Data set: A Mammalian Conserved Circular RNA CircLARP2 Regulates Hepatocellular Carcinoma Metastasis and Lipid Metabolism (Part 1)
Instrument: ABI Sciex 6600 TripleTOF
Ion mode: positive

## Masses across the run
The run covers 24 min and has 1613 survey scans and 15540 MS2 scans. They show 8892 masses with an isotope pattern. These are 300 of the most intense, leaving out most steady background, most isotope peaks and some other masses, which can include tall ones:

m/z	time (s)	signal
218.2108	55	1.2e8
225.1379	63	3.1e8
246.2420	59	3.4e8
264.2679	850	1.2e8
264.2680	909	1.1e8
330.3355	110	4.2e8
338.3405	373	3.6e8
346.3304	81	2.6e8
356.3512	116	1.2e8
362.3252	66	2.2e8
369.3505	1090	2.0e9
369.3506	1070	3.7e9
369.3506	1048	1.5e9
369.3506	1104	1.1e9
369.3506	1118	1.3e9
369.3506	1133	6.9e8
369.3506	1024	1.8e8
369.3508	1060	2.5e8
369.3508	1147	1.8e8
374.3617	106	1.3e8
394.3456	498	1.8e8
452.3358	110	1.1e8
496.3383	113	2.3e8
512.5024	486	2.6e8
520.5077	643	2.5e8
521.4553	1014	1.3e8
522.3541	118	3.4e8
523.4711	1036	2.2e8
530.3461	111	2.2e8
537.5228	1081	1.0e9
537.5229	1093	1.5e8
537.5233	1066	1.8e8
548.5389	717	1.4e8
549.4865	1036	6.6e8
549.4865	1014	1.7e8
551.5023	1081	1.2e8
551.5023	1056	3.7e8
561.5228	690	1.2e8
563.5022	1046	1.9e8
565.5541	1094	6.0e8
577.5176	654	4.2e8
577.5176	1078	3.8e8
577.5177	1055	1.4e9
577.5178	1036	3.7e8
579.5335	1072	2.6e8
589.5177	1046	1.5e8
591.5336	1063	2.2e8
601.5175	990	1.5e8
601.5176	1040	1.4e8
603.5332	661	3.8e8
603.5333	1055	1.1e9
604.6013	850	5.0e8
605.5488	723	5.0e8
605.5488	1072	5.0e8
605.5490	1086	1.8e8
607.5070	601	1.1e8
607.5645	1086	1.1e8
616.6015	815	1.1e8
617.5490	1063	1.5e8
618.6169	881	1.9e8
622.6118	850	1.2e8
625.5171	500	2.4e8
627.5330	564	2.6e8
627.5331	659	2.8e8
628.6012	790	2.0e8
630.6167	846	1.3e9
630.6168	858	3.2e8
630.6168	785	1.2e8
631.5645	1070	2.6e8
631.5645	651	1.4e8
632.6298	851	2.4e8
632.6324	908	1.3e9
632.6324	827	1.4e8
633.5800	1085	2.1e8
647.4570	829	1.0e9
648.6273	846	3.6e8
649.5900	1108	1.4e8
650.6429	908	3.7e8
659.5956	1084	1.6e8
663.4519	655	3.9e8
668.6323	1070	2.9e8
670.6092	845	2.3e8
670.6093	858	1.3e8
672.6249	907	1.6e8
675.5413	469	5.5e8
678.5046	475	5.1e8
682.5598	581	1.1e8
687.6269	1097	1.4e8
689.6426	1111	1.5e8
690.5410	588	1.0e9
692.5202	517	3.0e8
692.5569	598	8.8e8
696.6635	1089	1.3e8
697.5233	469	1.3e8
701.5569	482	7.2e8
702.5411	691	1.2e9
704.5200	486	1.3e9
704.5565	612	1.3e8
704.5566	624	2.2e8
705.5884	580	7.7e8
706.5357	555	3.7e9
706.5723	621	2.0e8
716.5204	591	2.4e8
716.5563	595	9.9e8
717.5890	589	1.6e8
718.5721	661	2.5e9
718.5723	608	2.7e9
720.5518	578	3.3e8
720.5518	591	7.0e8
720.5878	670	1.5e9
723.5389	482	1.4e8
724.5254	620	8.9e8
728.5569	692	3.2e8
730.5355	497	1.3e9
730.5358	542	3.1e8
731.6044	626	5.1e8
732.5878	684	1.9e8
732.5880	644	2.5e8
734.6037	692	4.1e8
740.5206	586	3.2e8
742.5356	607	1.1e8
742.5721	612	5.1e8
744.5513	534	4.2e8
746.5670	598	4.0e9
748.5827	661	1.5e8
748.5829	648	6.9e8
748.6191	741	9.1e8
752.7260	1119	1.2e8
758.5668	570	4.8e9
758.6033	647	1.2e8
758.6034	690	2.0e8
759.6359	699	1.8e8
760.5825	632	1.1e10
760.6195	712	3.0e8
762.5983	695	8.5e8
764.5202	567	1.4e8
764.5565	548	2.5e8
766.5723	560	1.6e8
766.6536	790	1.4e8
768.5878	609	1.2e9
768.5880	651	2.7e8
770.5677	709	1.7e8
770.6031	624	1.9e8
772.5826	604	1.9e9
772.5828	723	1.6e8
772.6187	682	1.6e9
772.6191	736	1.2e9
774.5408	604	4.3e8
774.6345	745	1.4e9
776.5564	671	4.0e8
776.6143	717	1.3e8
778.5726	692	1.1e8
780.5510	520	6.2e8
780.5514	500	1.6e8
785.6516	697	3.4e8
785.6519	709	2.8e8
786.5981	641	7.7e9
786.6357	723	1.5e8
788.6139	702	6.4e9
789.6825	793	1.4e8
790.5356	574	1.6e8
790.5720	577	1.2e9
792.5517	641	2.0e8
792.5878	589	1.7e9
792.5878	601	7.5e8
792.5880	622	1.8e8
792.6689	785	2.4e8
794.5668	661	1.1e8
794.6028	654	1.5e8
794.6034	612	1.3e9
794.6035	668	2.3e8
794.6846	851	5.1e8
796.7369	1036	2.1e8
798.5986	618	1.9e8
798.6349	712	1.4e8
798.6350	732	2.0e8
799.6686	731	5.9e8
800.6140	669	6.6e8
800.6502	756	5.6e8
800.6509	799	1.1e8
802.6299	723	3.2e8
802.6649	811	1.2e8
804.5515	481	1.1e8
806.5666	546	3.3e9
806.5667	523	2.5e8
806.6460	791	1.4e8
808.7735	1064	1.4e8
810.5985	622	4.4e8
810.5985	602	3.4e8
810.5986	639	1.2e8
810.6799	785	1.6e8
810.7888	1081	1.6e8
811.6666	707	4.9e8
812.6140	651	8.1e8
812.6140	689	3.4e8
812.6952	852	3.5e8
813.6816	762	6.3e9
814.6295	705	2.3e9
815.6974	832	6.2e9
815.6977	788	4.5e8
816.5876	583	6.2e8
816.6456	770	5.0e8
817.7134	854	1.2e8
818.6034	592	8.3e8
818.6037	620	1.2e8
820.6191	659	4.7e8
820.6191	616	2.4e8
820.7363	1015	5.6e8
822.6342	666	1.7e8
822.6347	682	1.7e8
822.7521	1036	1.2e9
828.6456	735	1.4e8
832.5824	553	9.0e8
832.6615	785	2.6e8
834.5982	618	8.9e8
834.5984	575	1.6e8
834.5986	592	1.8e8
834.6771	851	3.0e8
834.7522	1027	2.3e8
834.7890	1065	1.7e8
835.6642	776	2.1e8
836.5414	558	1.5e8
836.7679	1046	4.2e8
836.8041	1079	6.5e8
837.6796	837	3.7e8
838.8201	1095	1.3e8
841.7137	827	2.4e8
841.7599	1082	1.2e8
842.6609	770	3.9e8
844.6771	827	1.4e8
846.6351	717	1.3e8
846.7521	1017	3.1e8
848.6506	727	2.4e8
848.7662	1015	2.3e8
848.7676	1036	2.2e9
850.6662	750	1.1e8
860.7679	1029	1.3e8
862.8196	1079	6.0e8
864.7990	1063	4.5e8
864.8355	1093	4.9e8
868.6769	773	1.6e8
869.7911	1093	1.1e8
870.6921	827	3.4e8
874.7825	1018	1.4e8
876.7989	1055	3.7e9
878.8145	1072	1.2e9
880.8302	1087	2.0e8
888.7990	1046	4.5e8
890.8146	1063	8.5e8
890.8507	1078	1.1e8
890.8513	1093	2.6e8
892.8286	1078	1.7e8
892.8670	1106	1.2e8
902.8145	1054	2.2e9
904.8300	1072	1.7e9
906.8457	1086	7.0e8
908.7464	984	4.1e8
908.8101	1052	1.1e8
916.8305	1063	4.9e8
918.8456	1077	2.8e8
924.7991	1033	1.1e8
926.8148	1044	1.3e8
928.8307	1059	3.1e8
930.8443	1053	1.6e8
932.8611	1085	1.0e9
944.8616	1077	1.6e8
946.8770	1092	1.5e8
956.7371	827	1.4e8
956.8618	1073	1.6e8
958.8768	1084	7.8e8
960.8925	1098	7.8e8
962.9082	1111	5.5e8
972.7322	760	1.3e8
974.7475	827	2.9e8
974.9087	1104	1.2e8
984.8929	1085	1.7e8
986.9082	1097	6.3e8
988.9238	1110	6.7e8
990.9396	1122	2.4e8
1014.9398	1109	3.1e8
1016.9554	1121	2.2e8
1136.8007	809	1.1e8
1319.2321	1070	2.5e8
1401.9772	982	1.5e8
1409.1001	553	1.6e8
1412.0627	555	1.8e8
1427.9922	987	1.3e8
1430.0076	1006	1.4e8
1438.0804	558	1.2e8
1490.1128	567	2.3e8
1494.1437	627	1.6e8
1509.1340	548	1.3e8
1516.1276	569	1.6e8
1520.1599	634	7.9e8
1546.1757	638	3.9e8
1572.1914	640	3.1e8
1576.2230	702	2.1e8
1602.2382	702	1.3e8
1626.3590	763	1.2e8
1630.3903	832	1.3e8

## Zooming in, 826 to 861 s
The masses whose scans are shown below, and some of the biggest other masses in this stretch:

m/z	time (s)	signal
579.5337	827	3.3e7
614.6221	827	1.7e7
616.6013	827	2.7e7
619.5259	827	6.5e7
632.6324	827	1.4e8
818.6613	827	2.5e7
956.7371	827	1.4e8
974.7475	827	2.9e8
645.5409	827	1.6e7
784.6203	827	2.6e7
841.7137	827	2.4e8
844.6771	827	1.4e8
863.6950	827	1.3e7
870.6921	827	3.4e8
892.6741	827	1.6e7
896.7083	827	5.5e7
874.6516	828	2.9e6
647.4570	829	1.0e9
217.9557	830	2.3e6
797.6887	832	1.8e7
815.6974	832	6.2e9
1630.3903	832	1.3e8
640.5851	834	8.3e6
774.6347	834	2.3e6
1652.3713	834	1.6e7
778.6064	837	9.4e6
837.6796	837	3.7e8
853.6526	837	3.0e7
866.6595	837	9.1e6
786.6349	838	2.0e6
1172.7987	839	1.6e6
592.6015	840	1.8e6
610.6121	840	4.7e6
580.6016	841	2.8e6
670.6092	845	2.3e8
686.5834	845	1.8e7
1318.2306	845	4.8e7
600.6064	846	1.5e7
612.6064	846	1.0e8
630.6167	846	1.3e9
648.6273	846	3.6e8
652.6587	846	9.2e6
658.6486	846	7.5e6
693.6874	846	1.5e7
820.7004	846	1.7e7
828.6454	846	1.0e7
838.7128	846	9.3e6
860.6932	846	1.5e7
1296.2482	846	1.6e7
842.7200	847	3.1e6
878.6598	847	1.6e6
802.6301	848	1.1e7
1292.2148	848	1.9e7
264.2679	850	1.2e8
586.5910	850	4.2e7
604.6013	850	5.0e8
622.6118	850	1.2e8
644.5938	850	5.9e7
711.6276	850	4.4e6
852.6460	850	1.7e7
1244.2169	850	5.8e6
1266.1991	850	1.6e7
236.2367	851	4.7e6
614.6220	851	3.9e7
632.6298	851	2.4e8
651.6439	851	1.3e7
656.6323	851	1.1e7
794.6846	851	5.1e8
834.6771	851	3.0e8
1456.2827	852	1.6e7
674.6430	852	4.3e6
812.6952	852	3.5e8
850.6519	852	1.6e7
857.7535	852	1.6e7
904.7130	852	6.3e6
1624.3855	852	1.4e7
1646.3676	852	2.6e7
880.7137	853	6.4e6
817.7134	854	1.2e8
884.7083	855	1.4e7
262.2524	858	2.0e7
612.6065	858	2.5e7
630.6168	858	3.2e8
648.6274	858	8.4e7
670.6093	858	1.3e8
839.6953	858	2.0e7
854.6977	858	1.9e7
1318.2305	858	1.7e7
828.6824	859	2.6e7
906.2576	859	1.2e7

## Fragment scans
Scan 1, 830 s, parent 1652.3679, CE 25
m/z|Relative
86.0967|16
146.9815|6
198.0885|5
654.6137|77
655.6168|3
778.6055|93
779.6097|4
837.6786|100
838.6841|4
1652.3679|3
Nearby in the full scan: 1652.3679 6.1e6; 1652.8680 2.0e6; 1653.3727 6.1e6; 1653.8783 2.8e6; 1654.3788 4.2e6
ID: Ion formula probably C94H190N4NaO12P2+. Another ion of the same compound would help confirm this. Some main peaks are unassigned, so the spectrum may be mixed.

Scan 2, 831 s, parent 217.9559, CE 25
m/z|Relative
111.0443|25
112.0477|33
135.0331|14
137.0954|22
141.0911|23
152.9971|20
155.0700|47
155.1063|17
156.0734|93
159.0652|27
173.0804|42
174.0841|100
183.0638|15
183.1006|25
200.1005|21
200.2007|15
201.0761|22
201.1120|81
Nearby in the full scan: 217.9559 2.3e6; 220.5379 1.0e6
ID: No confident match or formula.

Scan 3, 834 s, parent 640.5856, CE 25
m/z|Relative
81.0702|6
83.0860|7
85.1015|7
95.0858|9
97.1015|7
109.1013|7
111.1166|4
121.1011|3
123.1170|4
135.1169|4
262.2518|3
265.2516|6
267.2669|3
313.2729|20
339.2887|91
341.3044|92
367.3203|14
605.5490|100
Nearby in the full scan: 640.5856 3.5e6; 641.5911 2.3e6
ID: Level 3: DG 18:0_18:1 | C39H74O5 | [M+NH4]+. Double-bond positions are not determined.
Assigned peaks:
81.0702: C6H9+
83.0860: C6H11+
85.1015: C6H13+
95.0858: C7H11+
97.1015: C7H13+
109.1013: C8H13+
111.1166: C8H15+
313.2729: C19H37O3+
339.2887: C21H39O3+
341.3044: C21H41O3+
367.3203: C23H43O3+
605.5490: C39H73O4+ loss of H2O + NH3

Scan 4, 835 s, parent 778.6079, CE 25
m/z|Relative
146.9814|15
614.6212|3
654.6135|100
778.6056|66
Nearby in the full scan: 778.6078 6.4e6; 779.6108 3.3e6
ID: Ion formula probably C44H86NNaO6P+. Another ion of the same compound would help confirm this.

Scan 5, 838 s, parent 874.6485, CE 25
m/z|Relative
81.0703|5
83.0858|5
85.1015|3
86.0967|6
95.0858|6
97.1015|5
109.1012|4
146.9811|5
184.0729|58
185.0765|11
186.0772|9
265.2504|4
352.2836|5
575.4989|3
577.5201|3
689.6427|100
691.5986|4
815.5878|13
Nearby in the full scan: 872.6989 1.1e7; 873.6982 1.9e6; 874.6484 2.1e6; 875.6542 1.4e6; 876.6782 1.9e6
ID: Likely formula C48H92NO10P ([M+H]+, ion C48H93NO10P+). (p = 0.90).
Assigned peaks:
81.0703: C6H9+
83.0858: C6H11+
86.0967: C5H12N+
95.0858: C7H11+
97.1015: C7H13+
109.1012: C8H13+
184.0729: C5H15NO4P+
352.2836: C21H38NO3+
689.6427: C45H85O4+
691.5986: C40H84O6P+

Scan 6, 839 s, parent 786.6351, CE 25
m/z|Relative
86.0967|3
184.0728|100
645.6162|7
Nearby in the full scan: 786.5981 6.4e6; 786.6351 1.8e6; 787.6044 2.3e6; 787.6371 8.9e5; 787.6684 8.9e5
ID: The ion is C45H89NO7P+. (p = 0.91). Class: Glycerophospholipids.
Assigned peaks:
184.0728: C5H15NO4P+
645.6162: C43H81O3+

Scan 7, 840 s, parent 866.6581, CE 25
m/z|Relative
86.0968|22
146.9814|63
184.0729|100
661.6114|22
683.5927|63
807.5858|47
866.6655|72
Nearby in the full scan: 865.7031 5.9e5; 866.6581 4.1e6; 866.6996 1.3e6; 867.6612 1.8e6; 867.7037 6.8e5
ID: The ion is C48H94NNaO8P+. Another ion of the same compound would help confirm this. (p = 0.97).
Assigned peaks:
86.0968: C5H12N+
146.9814: C2H5NaO4P+
807.5858: C45H85NaO8P+ loss of C3H9N
866.6655: C48H94NNaO8P+ precursor

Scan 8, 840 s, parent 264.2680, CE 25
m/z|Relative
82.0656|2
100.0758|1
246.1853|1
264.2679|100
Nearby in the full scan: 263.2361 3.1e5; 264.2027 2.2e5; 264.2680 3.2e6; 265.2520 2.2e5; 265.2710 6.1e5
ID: The ion is C18H34N+. (p = 0.95).
Assigned peaks:
82.0656: C5H8N+
264.2679: C18H34N+ precursor

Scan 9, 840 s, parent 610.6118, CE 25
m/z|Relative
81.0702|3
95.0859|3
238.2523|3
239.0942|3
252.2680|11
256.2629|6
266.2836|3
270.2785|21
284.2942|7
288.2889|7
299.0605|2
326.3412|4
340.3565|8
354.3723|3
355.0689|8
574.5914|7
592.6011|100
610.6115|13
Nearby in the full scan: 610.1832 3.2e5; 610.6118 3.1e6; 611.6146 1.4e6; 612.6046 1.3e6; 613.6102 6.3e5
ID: Likely formula C39H79NO3 ([M+H]+, ion C39H80NO3+). (p = 0.97).
Assigned peaks:
252.2680: C17H34N+
256.2629: C16H34NO+
270.2785: C17H36NO+
284.2942: C18H38NO+
288.2889: C17H38NO2+
340.3565: C22H46NO+
574.5914: C39H76NO+ loss of 2 H2O
592.6011: C39H78NO2+ loss of H2O
610.6115: C39H80NO3+ precursor

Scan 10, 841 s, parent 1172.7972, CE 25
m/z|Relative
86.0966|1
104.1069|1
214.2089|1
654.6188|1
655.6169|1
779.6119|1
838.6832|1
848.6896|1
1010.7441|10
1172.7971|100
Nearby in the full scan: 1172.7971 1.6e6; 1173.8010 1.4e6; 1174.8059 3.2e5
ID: The ion is C61H115NNaO18+. Another ion of the same compound would help confirm this.

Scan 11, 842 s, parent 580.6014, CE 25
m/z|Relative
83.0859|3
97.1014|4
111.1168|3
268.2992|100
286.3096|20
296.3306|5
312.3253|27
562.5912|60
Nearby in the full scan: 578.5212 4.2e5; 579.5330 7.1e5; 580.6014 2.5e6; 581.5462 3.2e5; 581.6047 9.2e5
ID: Level 3: related to Cer 38:0;O2, with -O (-15.9949 Da). So [M+H]+ of C38H77NO2. Likely change: one oxygen fewer (a deoxy form). The scaffold is a hypothesis.
Assigned peaks:
97.1014: C7H13+
111.1168: C8H15+
268.2992: C18H38N+
286.3096: C18H40NO+
296.3306: C20H42N+
312.3253: C20H42NO+
562.5912: C38H76NO+ loss of H2O

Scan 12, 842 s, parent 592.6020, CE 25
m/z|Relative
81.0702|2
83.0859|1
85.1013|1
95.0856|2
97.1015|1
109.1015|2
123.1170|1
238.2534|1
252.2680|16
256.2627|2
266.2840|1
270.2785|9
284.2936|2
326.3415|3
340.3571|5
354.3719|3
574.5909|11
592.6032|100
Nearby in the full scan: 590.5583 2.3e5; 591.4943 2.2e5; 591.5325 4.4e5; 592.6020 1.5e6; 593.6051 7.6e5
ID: Appears at about the same time as scan 9, and together they fit one molecule, C39H79NO3, as [M+H]+ there and [M+H-H2O]+ here. So this ion is probably C39H78NO2+.
Assigned peaks:
81.0702: C6H9+
83.0859: C6H11+
85.1013: C6H13+
95.0856: C7H11+
97.1015: C7H13+
109.1015: C8H13+
123.1170: C9H15+
238.2534: C16H32N+
252.2680: C17H34N+
256.2627: C16H34NO+
266.2840: C18H36N+
270.2785: C17H36NO+
326.3415: C21H44NO+
340.3571: C22H46NO+
574.5909: C39H76NO+ loss of H2O
592.6032: C39H78NO2+ precursor

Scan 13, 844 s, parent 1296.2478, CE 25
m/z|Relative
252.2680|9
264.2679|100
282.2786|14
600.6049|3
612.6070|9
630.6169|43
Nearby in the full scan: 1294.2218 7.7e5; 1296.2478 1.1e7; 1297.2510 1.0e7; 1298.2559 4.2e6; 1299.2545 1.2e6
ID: The ion is C84H163N2O6+. (p = 0.93).
Assigned peaks:
252.2680: C17H34N+
264.2679: C18H34N+
282.2786: C18H36NO+

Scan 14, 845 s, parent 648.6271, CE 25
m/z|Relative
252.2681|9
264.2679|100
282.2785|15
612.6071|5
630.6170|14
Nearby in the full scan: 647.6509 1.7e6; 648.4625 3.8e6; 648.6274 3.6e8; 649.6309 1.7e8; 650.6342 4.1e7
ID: ceramide; Cer 18:1;O2/24:1; C42H81NO3; [M+H]+.
Assigned peaks:
252.2681: C17H34N+
264.2679: C18H34N+
282.2785: C18H36NO+
612.6071: C42H78NO+ loss of 2 H2O
630.6170: C42H80NO2+ loss of H2O

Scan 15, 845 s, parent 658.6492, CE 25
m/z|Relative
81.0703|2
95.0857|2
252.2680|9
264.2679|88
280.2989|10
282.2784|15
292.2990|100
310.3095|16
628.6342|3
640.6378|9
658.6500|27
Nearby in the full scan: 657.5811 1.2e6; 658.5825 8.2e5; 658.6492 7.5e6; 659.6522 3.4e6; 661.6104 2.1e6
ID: The ion is C44H84NO2+. (p = 1.00).
Assigned peaks:
252.2680: C17H34N+
264.2679: C18H34N+
282.2784: C18H36NO+
292.2990: C20H38N+
310.3095: C20H40NO+
640.6378: C44H82NO+ loss of H2O
658.6500: C44H84NO2+ precursor

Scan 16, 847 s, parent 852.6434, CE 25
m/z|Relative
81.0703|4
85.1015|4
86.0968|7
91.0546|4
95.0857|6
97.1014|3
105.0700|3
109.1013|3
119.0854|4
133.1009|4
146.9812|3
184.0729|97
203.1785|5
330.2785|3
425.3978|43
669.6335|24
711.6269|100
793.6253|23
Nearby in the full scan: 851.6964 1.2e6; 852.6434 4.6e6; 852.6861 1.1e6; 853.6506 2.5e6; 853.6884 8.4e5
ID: The ion is C49H91NO8P+. (p = 0.99). Class: Glycerophospholipids.
Assigned peaks:
81.0703: C6H9+
86.0968: C5H12N+
95.0857: C7H11+
119.0854: C9H11+
184.0729: C5H15NO4P+
425.3978: C27H53O3+
711.6269: C47H83O4+

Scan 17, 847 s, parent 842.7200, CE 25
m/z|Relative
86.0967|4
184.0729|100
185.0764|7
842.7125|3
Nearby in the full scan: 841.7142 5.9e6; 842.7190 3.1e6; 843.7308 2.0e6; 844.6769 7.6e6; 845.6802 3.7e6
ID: Likely the lipid SM 44:2;O2 (C49H97N2O6P, [M+H]+). What was isolated is the M+1 isotope of that ion. (p = 0.75)

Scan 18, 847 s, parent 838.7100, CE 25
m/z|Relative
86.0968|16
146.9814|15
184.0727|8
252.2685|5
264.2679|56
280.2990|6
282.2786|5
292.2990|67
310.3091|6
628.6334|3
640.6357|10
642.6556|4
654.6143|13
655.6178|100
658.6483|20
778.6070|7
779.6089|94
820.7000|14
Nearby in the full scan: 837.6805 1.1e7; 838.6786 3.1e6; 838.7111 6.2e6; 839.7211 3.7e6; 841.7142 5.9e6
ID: Lipid: HexCer 44:2;O2 (C50H95NO8, [M+H]+).
Assigned peaks:
252.2685: C17H34N+
264.2679: C18H34N+
282.2786: C18H36NO+
292.2990: C20H38N+
658.6483: C44H84NO2+

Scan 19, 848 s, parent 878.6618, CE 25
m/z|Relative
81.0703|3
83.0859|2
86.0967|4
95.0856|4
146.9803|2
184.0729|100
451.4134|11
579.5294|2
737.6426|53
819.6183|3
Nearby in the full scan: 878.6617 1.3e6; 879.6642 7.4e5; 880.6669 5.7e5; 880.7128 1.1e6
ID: The ion is C51H93NO8P+. (p = 0.95).
Assigned peaks:
86.0967: C5H12N+
184.0729: C5H15NO4P+
451.4134: C29H55O3+

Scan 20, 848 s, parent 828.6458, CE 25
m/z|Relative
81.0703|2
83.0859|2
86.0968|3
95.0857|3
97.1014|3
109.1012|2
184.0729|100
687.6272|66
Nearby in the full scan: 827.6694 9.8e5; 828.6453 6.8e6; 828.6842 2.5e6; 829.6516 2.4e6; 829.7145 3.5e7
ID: The ion is C47H91NO8P+. (p = 0.98).
Assigned peaks:
184.0729: C5H15NO4P+
687.6272: C45H83O4+

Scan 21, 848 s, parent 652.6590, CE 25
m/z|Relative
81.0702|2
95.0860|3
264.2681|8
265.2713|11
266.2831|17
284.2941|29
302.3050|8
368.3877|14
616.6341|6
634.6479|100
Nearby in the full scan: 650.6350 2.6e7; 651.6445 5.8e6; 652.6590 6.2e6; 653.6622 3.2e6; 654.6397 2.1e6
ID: The ion is C42H86NO3+. (p = 1.00).
Assigned peaks:
264.2681: C18H34N+
284.2941: C18H38NO+
302.3050: C18H40NO2+
368.3877: C24H50NO+
634.6479: C42H84NO2+ loss of H2O

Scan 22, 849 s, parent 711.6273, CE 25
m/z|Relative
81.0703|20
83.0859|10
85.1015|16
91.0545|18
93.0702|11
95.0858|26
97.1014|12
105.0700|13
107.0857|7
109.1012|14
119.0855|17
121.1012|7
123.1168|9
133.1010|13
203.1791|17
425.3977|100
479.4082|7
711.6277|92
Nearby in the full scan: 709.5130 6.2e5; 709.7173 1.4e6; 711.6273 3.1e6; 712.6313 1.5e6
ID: Precursor ion composition C47H83O4+; no structure assigned.
Assigned peaks:
81.0703: C6H9+
83.0859: C6H11+
85.1015: C6H13+
91.0545: C7H7+
93.0702: C7H9+
95.0858: C7H11+
97.1014: C7H13+
105.0700: C8H9+
107.0857: C8H11+
109.1012: C8H13+
119.0855: C9H11+
121.1012: C9H13+
123.1168: C9H15+
133.1010: C10H13+
203.1791: C15H23+
425.3977: C27H53O3+
479.4082: C30H55O4+
711.6277: C47H83O4+ precursor

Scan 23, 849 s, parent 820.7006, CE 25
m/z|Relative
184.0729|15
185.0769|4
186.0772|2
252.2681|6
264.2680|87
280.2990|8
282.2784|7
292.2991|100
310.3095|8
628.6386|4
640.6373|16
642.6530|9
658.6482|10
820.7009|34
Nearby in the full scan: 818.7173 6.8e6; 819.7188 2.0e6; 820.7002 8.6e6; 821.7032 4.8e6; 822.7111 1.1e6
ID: Comes out with scan 18, and the two masses fit one molecule, C50H95NO8, as [M+H]+ there and [M+H-H2O]+ here. So this ion is probably C50H94NO7+.
Assigned peaks:
252.2681: C17H34N+
264.2680: C18H34N+
280.2990: C19H38N+
282.2784: C18H36NO+
292.2991: C20H38N+
310.3095: C20H40NO+
642.6530: C44H84NO+
658.6482: C44H84NO2+
820.7009: C50H94NO7+ precursor

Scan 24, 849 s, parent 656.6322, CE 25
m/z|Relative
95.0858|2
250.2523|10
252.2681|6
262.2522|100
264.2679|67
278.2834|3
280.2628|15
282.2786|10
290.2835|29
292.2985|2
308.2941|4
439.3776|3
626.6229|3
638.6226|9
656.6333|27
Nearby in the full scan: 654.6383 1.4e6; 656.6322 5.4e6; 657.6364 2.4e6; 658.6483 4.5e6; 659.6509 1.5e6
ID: The ion is C44H82NO2+. (p = 0.98).
Assigned peaks:
250.2523: C17H32N+
252.2681: C17H34N+
262.2522: C18H32N+
264.2679: C18H34N+
280.2628: C18H34NO+
282.2786: C18H36NO+
290.2835: C20H36N+
308.2941: C20H38NO+
638.6226: C44H80NO+ loss of H2O
656.6333: C44H82NO2+ precursor

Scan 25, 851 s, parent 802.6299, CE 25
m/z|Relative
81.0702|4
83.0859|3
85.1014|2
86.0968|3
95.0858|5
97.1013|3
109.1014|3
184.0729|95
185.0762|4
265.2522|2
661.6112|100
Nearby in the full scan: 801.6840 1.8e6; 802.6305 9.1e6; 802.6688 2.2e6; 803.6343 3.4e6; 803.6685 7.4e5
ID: The ion is C45H89NO8P+. (p = 1.00). Class: Glycerophospholipids.
Assigned peaks:
95.0858: C7H11+
184.0729: C5H15NO4P+
661.6112: C43H81O4+

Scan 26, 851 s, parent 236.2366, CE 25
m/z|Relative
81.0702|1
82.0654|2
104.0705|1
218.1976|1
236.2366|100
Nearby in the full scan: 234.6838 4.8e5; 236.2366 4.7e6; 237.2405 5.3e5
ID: The ion is C16H30N+. (p = 0.96).
Assigned peaks:
81.0702: C6H9+
82.0654: C5H8N+
236.2366: C16H30N+ precursor

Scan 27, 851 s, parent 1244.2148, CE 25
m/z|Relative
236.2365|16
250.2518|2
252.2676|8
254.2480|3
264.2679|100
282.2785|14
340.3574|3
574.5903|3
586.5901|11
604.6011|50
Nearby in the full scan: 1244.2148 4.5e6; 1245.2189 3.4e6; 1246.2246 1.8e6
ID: The ion is C80H159N2O6+. (p = 0.97).
Assigned peaks:
236.2365: C16H30N+
264.2679: C18H34N+
282.2785: C18H36NO+

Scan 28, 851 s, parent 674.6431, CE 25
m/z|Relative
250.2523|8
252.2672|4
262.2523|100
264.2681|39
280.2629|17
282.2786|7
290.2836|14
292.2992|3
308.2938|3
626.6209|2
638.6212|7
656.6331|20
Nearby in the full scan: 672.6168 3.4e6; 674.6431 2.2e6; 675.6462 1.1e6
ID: Level 3: Cer 44:3;O2 | C44H83NO3 | [M+H]+. Sum composition; the individual chains are not resolved.
Assigned peaks:
250.2523: C17H32N+
262.2523: C18H32N+
264.2681: C18H34N+
280.2629: C18H34NO+
282.2786: C18H36NO+
290.2836: C20H36N+
656.6331: C44H82NO2+ loss of H2O

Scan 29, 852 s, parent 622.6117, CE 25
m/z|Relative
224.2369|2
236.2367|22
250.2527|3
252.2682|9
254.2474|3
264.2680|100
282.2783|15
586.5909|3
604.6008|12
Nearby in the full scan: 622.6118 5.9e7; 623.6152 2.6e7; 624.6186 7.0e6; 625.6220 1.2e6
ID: Level 3: Cer 18:1;O2/22:0 | C40H79NO3 | [M+H]+.
Assigned peaks:
236.2367: C16H30N+
252.2682: C17H34N+
264.2680: C18H34N+
282.2783: C18H36NO+

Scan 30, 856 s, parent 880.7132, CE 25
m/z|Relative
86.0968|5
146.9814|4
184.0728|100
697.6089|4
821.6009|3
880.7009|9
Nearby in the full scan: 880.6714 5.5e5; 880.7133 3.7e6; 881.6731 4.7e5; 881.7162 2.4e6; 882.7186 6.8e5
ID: [M+H]+ of PC O-44:4, C52H98NO7P. (p = 0.91).
Assigned peaks:
86.0968: C5H12N+
184.0728: C5H15NO4P+

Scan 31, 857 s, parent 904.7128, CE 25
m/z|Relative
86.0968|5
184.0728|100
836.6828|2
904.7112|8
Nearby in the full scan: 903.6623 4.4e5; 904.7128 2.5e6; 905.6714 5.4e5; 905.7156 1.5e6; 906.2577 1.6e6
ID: Likely formula C54H98NO7P ([M+H]+, ion C54H99NO7P+). (p = 0.88).
Assigned peaks:
86.0968: C5H12N+
184.0728: C5H15NO4P+
904.7112: C54H99NO7P+ precursor

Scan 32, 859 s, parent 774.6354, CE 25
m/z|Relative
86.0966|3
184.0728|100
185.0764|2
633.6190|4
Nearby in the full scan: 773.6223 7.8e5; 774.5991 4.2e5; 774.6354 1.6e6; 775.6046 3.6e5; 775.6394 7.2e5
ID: ether phosphatidylcholine; PC O-36:1; C44H88NO7P; [M+H]+. Only the total of carbons and double bonds is known.
Assigned peaks:
184.0728: C5H15NO4P+
633.6190: C42H81O3+

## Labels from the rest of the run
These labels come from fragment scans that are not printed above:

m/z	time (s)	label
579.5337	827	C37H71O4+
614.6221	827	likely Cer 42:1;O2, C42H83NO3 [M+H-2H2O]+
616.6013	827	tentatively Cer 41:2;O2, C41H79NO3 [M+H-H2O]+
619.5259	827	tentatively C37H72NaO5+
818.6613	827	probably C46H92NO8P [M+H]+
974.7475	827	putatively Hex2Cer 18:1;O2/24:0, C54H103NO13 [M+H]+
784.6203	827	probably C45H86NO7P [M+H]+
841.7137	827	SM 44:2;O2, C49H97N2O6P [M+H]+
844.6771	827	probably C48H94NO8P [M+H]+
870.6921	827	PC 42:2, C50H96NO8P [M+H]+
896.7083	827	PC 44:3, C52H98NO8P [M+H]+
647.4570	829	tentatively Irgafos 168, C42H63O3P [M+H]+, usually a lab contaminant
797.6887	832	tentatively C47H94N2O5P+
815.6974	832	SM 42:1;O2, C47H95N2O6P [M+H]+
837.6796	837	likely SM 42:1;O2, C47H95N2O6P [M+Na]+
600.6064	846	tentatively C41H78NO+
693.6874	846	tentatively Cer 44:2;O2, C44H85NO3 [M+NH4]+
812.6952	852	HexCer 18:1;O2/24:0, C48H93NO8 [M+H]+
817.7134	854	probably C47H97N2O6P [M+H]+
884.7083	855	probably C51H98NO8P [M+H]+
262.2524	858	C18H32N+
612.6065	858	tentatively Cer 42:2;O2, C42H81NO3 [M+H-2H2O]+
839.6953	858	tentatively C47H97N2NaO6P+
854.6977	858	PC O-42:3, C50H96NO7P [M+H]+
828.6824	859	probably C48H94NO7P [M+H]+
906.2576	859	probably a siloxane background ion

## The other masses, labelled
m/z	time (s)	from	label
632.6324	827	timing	probably [M+H-H2O]+ of the molecule that gives 614.6221 (likely Cer 42:1;O2)
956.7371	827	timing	probably [M+H-H2O]+ of the molecule that gives 974.7475 (putatively Hex2Cer 18:1;O2/24:0)
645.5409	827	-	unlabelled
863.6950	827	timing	probably [M+Na]+ of the molecule that gives 841.7137 (SM 44:2;O2)
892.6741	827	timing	probably [M+Na]+ of the molecule that gives 870.6921 (PC 42:2)
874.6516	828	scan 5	probably C48H92NO10P [M+H]+
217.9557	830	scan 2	unlabelled
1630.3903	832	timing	probably [2M+H]+ of the molecule that gives 815.6974 (SM 42:1;O2)
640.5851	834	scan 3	DG 18:0_18:1, C39H74O5 [M+NH4]+
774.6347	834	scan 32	PC O-36:1, C44H88NO7P [M+H]+
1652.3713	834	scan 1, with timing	probably [2M+Na]+ of the molecule that gives 837.6796 (likely SM 42:1;O2)
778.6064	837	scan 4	tentatively C44H86NNaO6P+
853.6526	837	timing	probably [M+K]+ of the molecule that gives 837.6796 (likely SM 42:1;O2)
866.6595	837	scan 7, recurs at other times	probably C48H94NNaO8P+ (perhaps background, or a peak's tail)
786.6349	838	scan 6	C45H89NO7P+
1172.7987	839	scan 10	probably C61H115NNaO18+
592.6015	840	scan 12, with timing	probably [M+H-H2O]+ of the molecule that gives 610.6121 (C39H79NO3)
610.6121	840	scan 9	probably C39H79NO3 [M+H]+
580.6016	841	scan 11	probably C38H77NO2 [M+H]+
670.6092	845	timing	probably [M+Na]+ of the molecule that gives 648.6273 (Cer 18:1;O2/24:1)
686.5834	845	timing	probably [M+K]+ of the molecule that gives 648.6273 (Cer 18:1;O2/24:1)
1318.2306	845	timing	probably [2M+Na]+ of the molecule that gives 648.6273 (Cer 18:1;O2/24:1)
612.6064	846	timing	probably [M+H-2H2O]+ of the molecule that gives 648.6273 (Cer 18:1;O2/24:1)
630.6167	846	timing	probably [M+H-H2O]+ of the molecule that gives 648.6273 (Cer 18:1;O2/24:1)
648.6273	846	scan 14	Cer 18:1;O2/24:1, C42H81NO3 [M+H]+
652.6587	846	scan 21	C42H86NO3+
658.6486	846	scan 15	C44H84NO2+
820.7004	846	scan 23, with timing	probably [M+H-H2O]+ of the molecule that gives 838.7128 (HexCer 44:2;O2)
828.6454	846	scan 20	C47H91NO8P+
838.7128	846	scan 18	HexCer 44:2;O2, C50H95NO8 [M+H]+
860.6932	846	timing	probably [M+Na]+ of the molecule that gives 838.7128 (HexCer 44:2;O2)
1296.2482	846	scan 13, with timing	probably [2M+H]+ of the molecule that gives 648.6273 (Cer 18:1;O2/24:1)
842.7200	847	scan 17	perhaps an isotope peak of C49H98N2O6P+
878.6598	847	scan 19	C51H93NO8P+
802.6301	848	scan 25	C45H89NO8P+
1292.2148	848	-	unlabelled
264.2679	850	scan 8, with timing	C18H34N+, probably an in-source fragment of the molecule that gives 622.6118 (Cer 18:1;O2/22:0)
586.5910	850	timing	probably [M+H-2H2O]+ of the molecule that gives 622.6118 (Cer 18:1;O2/22:0)
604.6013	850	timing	probably [M+H-H2O]+ of the molecule that gives 622.6118 (Cer 18:1;O2/22:0)
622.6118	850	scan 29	Cer 18:1;O2/22:0, C40H79NO3 [M+H]+
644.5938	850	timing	probably [M+Na]+ of the molecule that gives 622.6118 (Cer 18:1;O2/22:0)
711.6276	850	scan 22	C47H83O4+
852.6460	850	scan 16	C49H91NO8P+
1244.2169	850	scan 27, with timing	probably [2M+H]+ of the molecule that gives 622.6118 (Cer 18:1;O2/22:0)
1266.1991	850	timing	probably [2M+Na]+ of the molecule that gives 622.6118 (Cer 18:1;O2/22:0)
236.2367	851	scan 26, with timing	C16H30N+, probably an in-source fragment of the molecule that gives 622.6118 (Cer 18:1;O2/22:0)
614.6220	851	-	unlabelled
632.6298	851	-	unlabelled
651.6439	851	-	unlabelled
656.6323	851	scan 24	C44H82NO2+
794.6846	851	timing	probably [M+H-H2O]+ of the molecule that gives 812.6952 (HexCer 18:1;O2/24:0)
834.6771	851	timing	probably [M+Na]+ of the molecule that gives 812.6952 (HexCer 18:1;O2/24:0)
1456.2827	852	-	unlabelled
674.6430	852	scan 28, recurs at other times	Cer 44:3;O2, C44H83NO3 [M+H]+ (perhaps background, or a peak's tail)
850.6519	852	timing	probably [M+K]+ of the molecule that gives 812.6952 (HexCer 18:1;O2/24:0)
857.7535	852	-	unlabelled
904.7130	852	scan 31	probably C54H98NO7P [M+H]+
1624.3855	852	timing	probably [2M+H]+ of the molecule that gives 812.6952 (HexCer 18:1;O2/24:0)
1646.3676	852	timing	probably [2M+Na]+ of the molecule that gives 812.6952 (HexCer 18:1;O2/24:0)
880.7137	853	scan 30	PC O-44:4, C52H98NO7P [M+H]+
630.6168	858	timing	probably [M+H-H2O]+ of the molecule that gives 612.6065 (tentatively Cer 42:2;O2)
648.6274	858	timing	probably [M+H]+ of the molecule that gives 612.6065 (tentatively Cer 42:2;O2)
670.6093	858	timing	probably [M+Na]+ of the molecule that gives 612.6065 (tentatively Cer 42:2;O2)
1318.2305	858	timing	probably [2M+Na]+ of the molecule that gives 612.6065 (tentatively Cer 42:2;O2)

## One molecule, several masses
- At 827 s, 2 masses probably come from one molecule, putatively Hex2Cer 18:1;O2/24:0 (C54H103NO13): 974.7475 [M+H]+ and 956.7371 [M+H-H2O]+.
- At 827 s, 2 masses probably come from one molecule, likely Cer 42:1;O2 (C42H83NO3): 614.6221 [M+H-2H2O]+ and 632.6324 [M+H-H2O]+.
- At 827 s, 2 masses probably come from one molecule, PC 42:2 (C50H96NO8P): 870.6921 [M+H]+ and 892.6741 [M+Na]+.
- At 827 s, 2 masses probably come from one molecule, SM 44:2;O2 (C49H97N2O6P): 841.7137 [M+H]+ and 863.6950 [M+Na]+.
- At 832 s, 2 masses probably come from one molecule, SM 42:1;O2 (C47H95N2O6P): 815.6974 [M+H]+ and 1630.3903 [2M+H]+.
- At 837 s, 3 masses probably come from one molecule, likely SM 42:1;O2 (C47H95N2O6P): 837.6796 [M+Na]+, 853.6526 [M+K]+ and 1652.3713 [2M+Na]+.
- At 840 s, 2 masses probably come from one molecule, C39H79NO3: 610.6121 [M+H]+ and 592.6015 [M+H-H2O]+.
- At 846 s, 7 masses probably come from one molecule, Cer 18:1;O2/24:1 (C42H81NO3): 648.6273 [M+H]+, 670.6092 [M+Na]+, 686.5834 [M+K]+, 630.6167 [M+H-H2O]+, 612.6064 [M+H-2H2O]+, 1296.2482 [2M+H]+ and 1318.2306 [2M+Na]+.
- At 846 s, 3 masses probably come from one molecule, HexCer 44:2;O2 (C50H95NO8): 838.7128 [M+H]+, 860.6932 [M+Na]+ and 820.7004 [M+H-H2O]+.
- At 850 s, 8 masses probably come from one molecule, Cer 18:1;O2/22:0 (C40H79NO3): 622.6118 [M+H]+, 644.5938 [M+Na]+, 604.6013 [M+H-H2O]+, 586.5910 [M+H-2H2O]+, 1244.2169 [2M+H]+, 1266.1991 [2M+Na]+, 236.2367 fragment and 264.2679 fragment.
- At 852 s, 6 masses probably come from one molecule, HexCer 18:1;O2/24:0 (C48H93NO8): 812.6952 [M+H]+, 834.6771 [M+Na]+, 850.6519 [M+K]+, 794.6846 [M+H-H2O]+, 1624.3855 [2M+H]+ and 1646.3676 [2M+Na]+.
- At 858 s, 5 masses probably come from one molecule, tentatively Cer 42:2;O2 (C42H81NO3): 612.6065 [M+H-2H2O]+, 648.6274 [M+H]+, 670.6093 [M+Na]+, 630.6168 [M+H-H2O]+ and 1318.2305 [2M+Na]+.